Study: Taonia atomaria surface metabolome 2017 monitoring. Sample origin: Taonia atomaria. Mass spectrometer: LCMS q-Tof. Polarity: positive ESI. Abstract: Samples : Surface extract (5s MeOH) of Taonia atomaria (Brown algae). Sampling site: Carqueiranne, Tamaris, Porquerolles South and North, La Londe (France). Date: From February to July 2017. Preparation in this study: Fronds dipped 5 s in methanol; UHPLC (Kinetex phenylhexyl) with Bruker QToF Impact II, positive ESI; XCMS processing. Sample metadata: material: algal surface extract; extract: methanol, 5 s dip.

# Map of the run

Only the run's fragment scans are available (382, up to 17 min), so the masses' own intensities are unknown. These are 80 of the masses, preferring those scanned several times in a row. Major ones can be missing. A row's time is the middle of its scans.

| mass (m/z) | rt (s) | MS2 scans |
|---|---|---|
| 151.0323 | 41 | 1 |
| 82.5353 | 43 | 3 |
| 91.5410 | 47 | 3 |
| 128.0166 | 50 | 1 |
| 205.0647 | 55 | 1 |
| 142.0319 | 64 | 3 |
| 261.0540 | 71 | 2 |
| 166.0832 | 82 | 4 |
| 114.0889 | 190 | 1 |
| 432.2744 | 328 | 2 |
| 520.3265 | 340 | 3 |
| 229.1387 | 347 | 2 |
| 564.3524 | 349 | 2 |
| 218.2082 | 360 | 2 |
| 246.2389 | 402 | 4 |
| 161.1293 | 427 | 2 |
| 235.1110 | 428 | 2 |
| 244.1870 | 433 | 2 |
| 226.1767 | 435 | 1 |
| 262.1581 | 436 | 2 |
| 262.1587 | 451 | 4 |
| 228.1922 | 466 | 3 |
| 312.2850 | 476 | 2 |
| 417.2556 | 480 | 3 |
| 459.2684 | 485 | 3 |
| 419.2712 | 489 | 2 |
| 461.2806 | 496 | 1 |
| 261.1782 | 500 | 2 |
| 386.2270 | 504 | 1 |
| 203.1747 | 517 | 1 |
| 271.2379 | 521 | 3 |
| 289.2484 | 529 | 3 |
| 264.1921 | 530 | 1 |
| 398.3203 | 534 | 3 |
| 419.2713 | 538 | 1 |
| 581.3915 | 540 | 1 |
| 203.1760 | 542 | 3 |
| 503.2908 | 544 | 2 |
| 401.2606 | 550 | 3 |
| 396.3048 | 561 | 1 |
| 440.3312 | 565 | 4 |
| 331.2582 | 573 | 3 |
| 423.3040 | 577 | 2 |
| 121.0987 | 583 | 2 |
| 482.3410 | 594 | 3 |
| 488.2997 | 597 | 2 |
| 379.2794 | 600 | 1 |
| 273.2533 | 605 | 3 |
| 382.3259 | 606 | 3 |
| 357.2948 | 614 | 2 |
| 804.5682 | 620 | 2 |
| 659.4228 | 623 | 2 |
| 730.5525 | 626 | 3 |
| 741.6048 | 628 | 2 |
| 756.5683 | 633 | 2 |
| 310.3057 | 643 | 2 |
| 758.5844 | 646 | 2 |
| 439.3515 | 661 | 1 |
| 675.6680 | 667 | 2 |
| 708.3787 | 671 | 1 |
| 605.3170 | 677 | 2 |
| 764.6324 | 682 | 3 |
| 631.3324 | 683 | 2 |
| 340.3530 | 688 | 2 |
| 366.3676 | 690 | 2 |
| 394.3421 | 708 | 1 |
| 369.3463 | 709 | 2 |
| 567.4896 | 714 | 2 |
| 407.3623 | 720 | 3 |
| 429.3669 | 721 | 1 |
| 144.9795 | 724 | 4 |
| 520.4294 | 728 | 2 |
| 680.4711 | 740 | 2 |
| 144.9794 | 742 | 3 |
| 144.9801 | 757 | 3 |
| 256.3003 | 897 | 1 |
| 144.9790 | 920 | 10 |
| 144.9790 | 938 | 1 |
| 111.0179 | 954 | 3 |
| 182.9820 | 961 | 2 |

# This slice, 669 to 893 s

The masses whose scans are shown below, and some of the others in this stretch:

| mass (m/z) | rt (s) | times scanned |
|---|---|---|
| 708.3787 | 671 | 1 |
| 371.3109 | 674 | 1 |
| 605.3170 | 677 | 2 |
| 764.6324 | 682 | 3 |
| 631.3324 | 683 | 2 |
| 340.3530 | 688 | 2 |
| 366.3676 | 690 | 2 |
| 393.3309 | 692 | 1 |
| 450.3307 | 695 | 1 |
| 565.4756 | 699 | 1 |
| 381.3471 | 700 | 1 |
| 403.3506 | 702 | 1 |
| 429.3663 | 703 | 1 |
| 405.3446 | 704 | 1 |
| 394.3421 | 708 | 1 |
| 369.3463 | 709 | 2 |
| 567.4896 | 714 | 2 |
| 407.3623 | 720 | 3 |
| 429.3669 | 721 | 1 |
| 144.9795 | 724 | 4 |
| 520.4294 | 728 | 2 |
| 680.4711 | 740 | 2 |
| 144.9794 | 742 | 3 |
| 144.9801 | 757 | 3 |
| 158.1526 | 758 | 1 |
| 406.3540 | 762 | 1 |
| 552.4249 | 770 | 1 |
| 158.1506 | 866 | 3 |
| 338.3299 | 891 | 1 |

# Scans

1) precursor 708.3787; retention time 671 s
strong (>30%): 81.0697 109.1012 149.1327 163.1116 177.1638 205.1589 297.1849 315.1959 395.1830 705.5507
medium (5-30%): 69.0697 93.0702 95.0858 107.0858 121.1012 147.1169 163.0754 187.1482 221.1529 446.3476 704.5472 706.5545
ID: Low-mass fragments fit 149.1327 C11H17+, 147.1169 C11H15+, 121.1012 C9H13+, 109.1012 C8H13+, 107.0858 C8H11+, 95.0858 C7H11+, 93.0702 C7H9+, 81.0697 C6H9+, 69.0697 C5H9+.

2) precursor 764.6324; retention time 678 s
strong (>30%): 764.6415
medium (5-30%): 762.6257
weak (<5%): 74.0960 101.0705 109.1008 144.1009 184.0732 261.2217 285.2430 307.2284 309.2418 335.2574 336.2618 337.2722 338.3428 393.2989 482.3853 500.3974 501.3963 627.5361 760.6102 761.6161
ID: Low-mass fragments fit 101.0705 C4H9N2O+, 74.0960 C4H12N+.

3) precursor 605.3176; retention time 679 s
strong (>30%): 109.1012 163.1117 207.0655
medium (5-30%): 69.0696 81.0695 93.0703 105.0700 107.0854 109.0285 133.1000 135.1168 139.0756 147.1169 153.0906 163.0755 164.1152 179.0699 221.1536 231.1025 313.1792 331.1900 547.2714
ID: Low-mass fragments fit 147.1169 C11H15+, 135.1168 C10H15+, 109.1012 C8H13+, 109.0285 C6H5O2+, 107.0854 C8H11+, 105.0700 C8H9+, 93.0703 C7H9+, 81.0695 C6H9+, 69.0696 C5H9+.

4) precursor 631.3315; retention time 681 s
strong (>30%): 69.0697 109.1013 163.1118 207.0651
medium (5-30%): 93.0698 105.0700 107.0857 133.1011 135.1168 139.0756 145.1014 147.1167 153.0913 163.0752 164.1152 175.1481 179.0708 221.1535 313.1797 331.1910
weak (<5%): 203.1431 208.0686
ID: Low-mass fragments fit 163.1118 C11H15O+, 147.1167 C11H15+, 145.1014 C11H13+, 135.1168 C10H15+, 133.1011 C10H13+, 109.1013 C8H13+, 107.0857 C8H11+, 105.0700 C8H9+, 93.0698 C7H9+, 69.0697 C5H9+.

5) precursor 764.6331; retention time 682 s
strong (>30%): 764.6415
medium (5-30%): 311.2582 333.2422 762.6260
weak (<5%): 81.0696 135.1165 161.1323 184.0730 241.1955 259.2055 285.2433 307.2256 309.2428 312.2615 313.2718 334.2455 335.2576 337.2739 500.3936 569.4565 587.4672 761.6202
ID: Low-mass fragments fit 161.1323 C12H17+, 135.1165 C10H15+, 81.0696 C6H9+.

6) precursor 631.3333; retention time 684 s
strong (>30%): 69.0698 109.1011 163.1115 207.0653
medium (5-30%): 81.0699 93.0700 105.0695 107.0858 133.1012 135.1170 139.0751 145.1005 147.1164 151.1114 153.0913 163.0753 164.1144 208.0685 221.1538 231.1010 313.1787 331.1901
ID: Low-mass fragments fit 147.1164 C11H15+, 145.1005 C11H13+, 135.1170 C10H15+, 133.1012 C10H13+, 109.1011 C8H13+, 107.0858 C8H11+, 105.0695 C8H9+, 93.0700 C7H9+, 81.0699 C6H9+, 69.0698 C5H9+.

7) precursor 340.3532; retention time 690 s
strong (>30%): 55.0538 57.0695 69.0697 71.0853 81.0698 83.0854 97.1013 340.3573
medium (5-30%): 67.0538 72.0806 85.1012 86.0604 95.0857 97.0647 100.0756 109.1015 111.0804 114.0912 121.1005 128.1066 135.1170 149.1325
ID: Best ion formula, uncertain: C22H46NO+. Confidence 0.69.
Chance of each structure for C22H45NO [M+H]+:
  Docosanamide, CCCCCCCCCCCCCCCCCCCCCC(N)=O, p=15%
  something else, p=85%
Peak formulas, by exact mass:
  340.3573 C22H46NO+ precursor
  149.1325 C11H17+
  135.1170 C10H15+
  128.1066 C7H14NO+
  121.1005 C9H13+
  114.0912 C6H12NO+
  111.0804 C7H11O+
  109.1015 C8H13+
  100.0756 C5H10NO+
  97.1013 C7H13+
  97.0647 C6H9O+
  95.0857 C7H11+
  86.0604 C4H8NO+
  85.1012 C6H13+
  83.0854 C6H11+
  81.0698 C6H9+
  72.0806 C4H10N+
  71.0853 C5H11+
  69.0697 C5H9+
  67.0538 C5H7+
  57.0695 C4H9+
  55.0538 C4H7+

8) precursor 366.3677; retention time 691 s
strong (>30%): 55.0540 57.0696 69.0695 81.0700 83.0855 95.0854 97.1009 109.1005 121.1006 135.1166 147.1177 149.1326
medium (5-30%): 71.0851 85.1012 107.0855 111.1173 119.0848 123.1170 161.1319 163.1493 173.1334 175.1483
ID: Likely formula C24H47NO ([M+H]+, ion C24H48NO+). This scan alone may not settle the call. Confidence 0.74.
Peak formulas, by exact mass:
  175.1483 C13H19+
  161.1319 C12H17+
  149.1326 C11H17+
  135.1166 C10H15+
  123.1170 C9H15+
  121.1006 C9H13+
  119.0848 C9H11+
  111.1173 C8H15+
  109.1005 C8H13+
  107.0855 C8H11+
  97.1009 C7H13+
  95.0854 C7H11+
  85.1012 C6H13+
  83.0855 C6H11+
  81.0700 C6H9+
  71.0851 C5H11+
  69.0695 C5H9+
  57.0696 C4H9+
  55.0540 C4H7+

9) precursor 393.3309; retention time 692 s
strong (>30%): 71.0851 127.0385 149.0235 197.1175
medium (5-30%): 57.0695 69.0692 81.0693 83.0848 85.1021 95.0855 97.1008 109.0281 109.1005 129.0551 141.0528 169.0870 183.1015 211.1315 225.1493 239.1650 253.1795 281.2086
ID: Composition C25H45O3+; not identified further. Confidence 0.99.
Peak formulas, by exact mass:
  253.1795 C15H25O3+
  239.1650 C14H23O3+
  225.1493 C13H21O3+
  211.1315 C12H19O3+
  197.1175 C11H17O3+
  183.1015 C10H15O3+
  129.0551 C6H9O3+
  127.0385 C6H7O3+
  109.1005 C8H13+
  109.0281 C6H5O2+
  97.1008 C7H13+
  95.0855 C7H11+
  83.0848 C6H11+
  81.0693 C6H9+
  71.0851 C5H11+
  69.0692 C5H9+
  57.0695 C4H9+

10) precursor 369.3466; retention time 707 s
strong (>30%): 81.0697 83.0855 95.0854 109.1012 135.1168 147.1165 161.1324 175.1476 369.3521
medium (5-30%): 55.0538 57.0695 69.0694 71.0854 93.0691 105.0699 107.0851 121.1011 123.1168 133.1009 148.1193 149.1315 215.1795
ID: Tentatively Cholesterol, CC(C)CCCC(C)C1CCC2C3CC=C4CC(O)CCC4(C)C3CCC12C (C27H46O, [M+H-H2O]+). Confidence 0.58. Class: Steroids and steroid derivatives.
Chance of each structure for C27H46O [M+H-H2O]+:
  Cholesterol, CC(C)CCCC(C)C1CCC2C3CC=C4CC(O)CCC4(C)C3CCC12C, p=58%
  something else, p=42%
Peak formulas, by exact mass:
  369.3521 C27H45+ precursor
  215.1795 C16H23+
  175.1476 C13H19+
  161.1324 C12H17+
  149.1315 C11H17+
  147.1165 C11H15+
  135.1168 C10H15+
  133.1009 C10H13+
  123.1168 C9H15+
  121.1011 C9H13+
  109.1012 C8H13+
  107.0851 C8H11+
  105.0699 C8H9+
  95.0854 C7H11+
  93.0691 C7H9+
  83.0855 C6H11+
  81.0697 C6H9+
  71.0854 C5H11+
  69.0694 C5H9+
  57.0695 C4H9+
  55.0538 C4H7+

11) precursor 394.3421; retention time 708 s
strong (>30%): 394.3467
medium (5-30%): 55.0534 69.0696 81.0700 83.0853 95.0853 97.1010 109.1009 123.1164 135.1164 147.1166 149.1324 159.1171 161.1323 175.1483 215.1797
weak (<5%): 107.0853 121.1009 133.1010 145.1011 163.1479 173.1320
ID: Best ion formula, uncertain: C28H44N+. Confidence 0.71.
Peak formulas, by exact mass:
  394.3467 C28H44N+ precursor
  215.1797 C16H23+
  175.1483 C13H19+
  173.1320 C13H17+
  163.1479 C12H19+
  161.1323 C12H17+
  159.1171 C12H15+
  149.1324 C11H17+
  147.1166 C11H15+
  145.1011 C11H13+
  135.1164 C10H15+
  133.1010 C10H13+
  123.1164 C9H15+
  121.1009 C9H13+
  109.1009 C8H13+
  107.0853 C8H11+
  97.1010 C7H13+
  95.0853 C7H11+
  83.0853 C6H11+
  81.0700 C6H9+
  69.0696 C5H9+
  55.0534 C4H7+

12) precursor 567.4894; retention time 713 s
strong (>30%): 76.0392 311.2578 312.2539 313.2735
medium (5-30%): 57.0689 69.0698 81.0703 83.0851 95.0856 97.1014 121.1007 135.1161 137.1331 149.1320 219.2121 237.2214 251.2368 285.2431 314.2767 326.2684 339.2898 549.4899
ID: Low-mass fragments fit 149.1320 C11H17+, 137.1331 C10H17+, 135.1161 C10H15+, 121.1007 C9H13+, 97.1014 C7H13+, 95.0856 C7H11+, 83.0851 C6H11+, 81.0703 C6H9+, 76.0392 C2H6NO2+, 69.0698 C5H9+, 57.0689 C4H9+.

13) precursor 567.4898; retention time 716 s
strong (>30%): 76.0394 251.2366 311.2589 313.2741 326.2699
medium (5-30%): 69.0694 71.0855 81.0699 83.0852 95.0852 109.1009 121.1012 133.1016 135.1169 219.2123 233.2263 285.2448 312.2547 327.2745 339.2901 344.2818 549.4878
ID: Low-mass fragments fit 135.1169 C10H15+, 133.1016 C10H13+, 121.1012 C9H13+, 109.1009 C8H13+, 95.0852 C7H11+, 83.0852 C6H11+, 81.0699 C6H9+, 76.0394 C2H6NO2+, 71.0855 C5H11+, 69.0694 C5H9+.

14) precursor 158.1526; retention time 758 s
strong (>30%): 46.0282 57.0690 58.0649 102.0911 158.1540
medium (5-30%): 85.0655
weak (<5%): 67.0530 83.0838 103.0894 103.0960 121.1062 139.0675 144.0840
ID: Likely formula C9H19NO ([M+H]+, ion C9H20NO+). Confidence 0.95.
Peak formulas, by exact mass:
  158.1540 C9H20NO+ precursor
  102.0911 C5H12NO+ loss of C4H8
  85.0655 C5H9O+ loss of C4H11N
  58.0649 C3H8N+
  57.0690 C4H9+
  46.0282 CH4NO+

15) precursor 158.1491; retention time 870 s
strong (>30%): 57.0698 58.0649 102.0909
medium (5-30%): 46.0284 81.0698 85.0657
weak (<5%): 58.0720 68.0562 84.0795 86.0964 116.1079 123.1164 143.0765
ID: Unknown.

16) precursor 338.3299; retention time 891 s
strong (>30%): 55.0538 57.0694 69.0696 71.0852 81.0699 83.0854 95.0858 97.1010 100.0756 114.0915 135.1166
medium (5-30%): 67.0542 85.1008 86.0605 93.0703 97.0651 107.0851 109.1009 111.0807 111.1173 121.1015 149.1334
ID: Low-mass fragments fit 135.1166 C10H15+, 121.1015 C9H13+, 114.0915 C6H12NO+, 111.1173 C8H15+, 111.0807 C7H11O+, 109.1009 C8H13+, 107.0851 C8H11+, 97.1010 C7H13+, 97.0651 C6H9O+, 95.0858 C7H11+, 93.0703 C7H9+, 86.0605 C4H8NO+, 85.1008 C6H13+, 83.0854 C6H11+, 81.0699 C6H9+, 71.0852 C5H11+, 69.0696 C5H9+, 67.0542 C5H7+, 57.0694 C4H9+, 55.0538 C4H7+.

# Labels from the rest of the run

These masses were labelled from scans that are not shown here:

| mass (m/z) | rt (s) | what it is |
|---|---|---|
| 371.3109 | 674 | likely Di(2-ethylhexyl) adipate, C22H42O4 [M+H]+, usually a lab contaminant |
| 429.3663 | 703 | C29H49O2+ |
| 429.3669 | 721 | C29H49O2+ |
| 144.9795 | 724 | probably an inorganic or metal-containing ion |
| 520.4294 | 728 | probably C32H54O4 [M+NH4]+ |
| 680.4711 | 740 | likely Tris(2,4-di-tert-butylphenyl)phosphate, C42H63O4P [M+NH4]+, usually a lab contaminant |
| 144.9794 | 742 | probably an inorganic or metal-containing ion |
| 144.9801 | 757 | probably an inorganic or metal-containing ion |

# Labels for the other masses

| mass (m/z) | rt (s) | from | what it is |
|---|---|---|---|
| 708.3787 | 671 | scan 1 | unknown |
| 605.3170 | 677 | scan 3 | unknown |
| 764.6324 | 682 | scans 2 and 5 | unknown |
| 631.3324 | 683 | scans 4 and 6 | unknown |
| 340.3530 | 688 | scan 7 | tentatively C22H46NO+ |
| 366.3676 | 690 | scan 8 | probably C24H47NO [M+H]+ |
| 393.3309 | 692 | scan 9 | C25H45O3+ |
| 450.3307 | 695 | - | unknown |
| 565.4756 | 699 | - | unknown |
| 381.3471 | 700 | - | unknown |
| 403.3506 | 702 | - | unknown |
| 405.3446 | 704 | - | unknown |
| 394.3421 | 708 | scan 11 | tentatively C28H44N+ |
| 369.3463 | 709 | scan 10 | tentatively Cholesterol, C27H46O [M+H-H2O]+ |
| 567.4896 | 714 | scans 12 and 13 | unknown |
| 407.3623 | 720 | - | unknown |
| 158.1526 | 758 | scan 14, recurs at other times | probably C9H19NO [M+H]+ (perhaps background, or a peak's tail) |
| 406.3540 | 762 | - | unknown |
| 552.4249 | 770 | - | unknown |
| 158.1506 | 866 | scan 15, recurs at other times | unknown (perhaps background, or a peak's tail) |
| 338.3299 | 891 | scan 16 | unknown |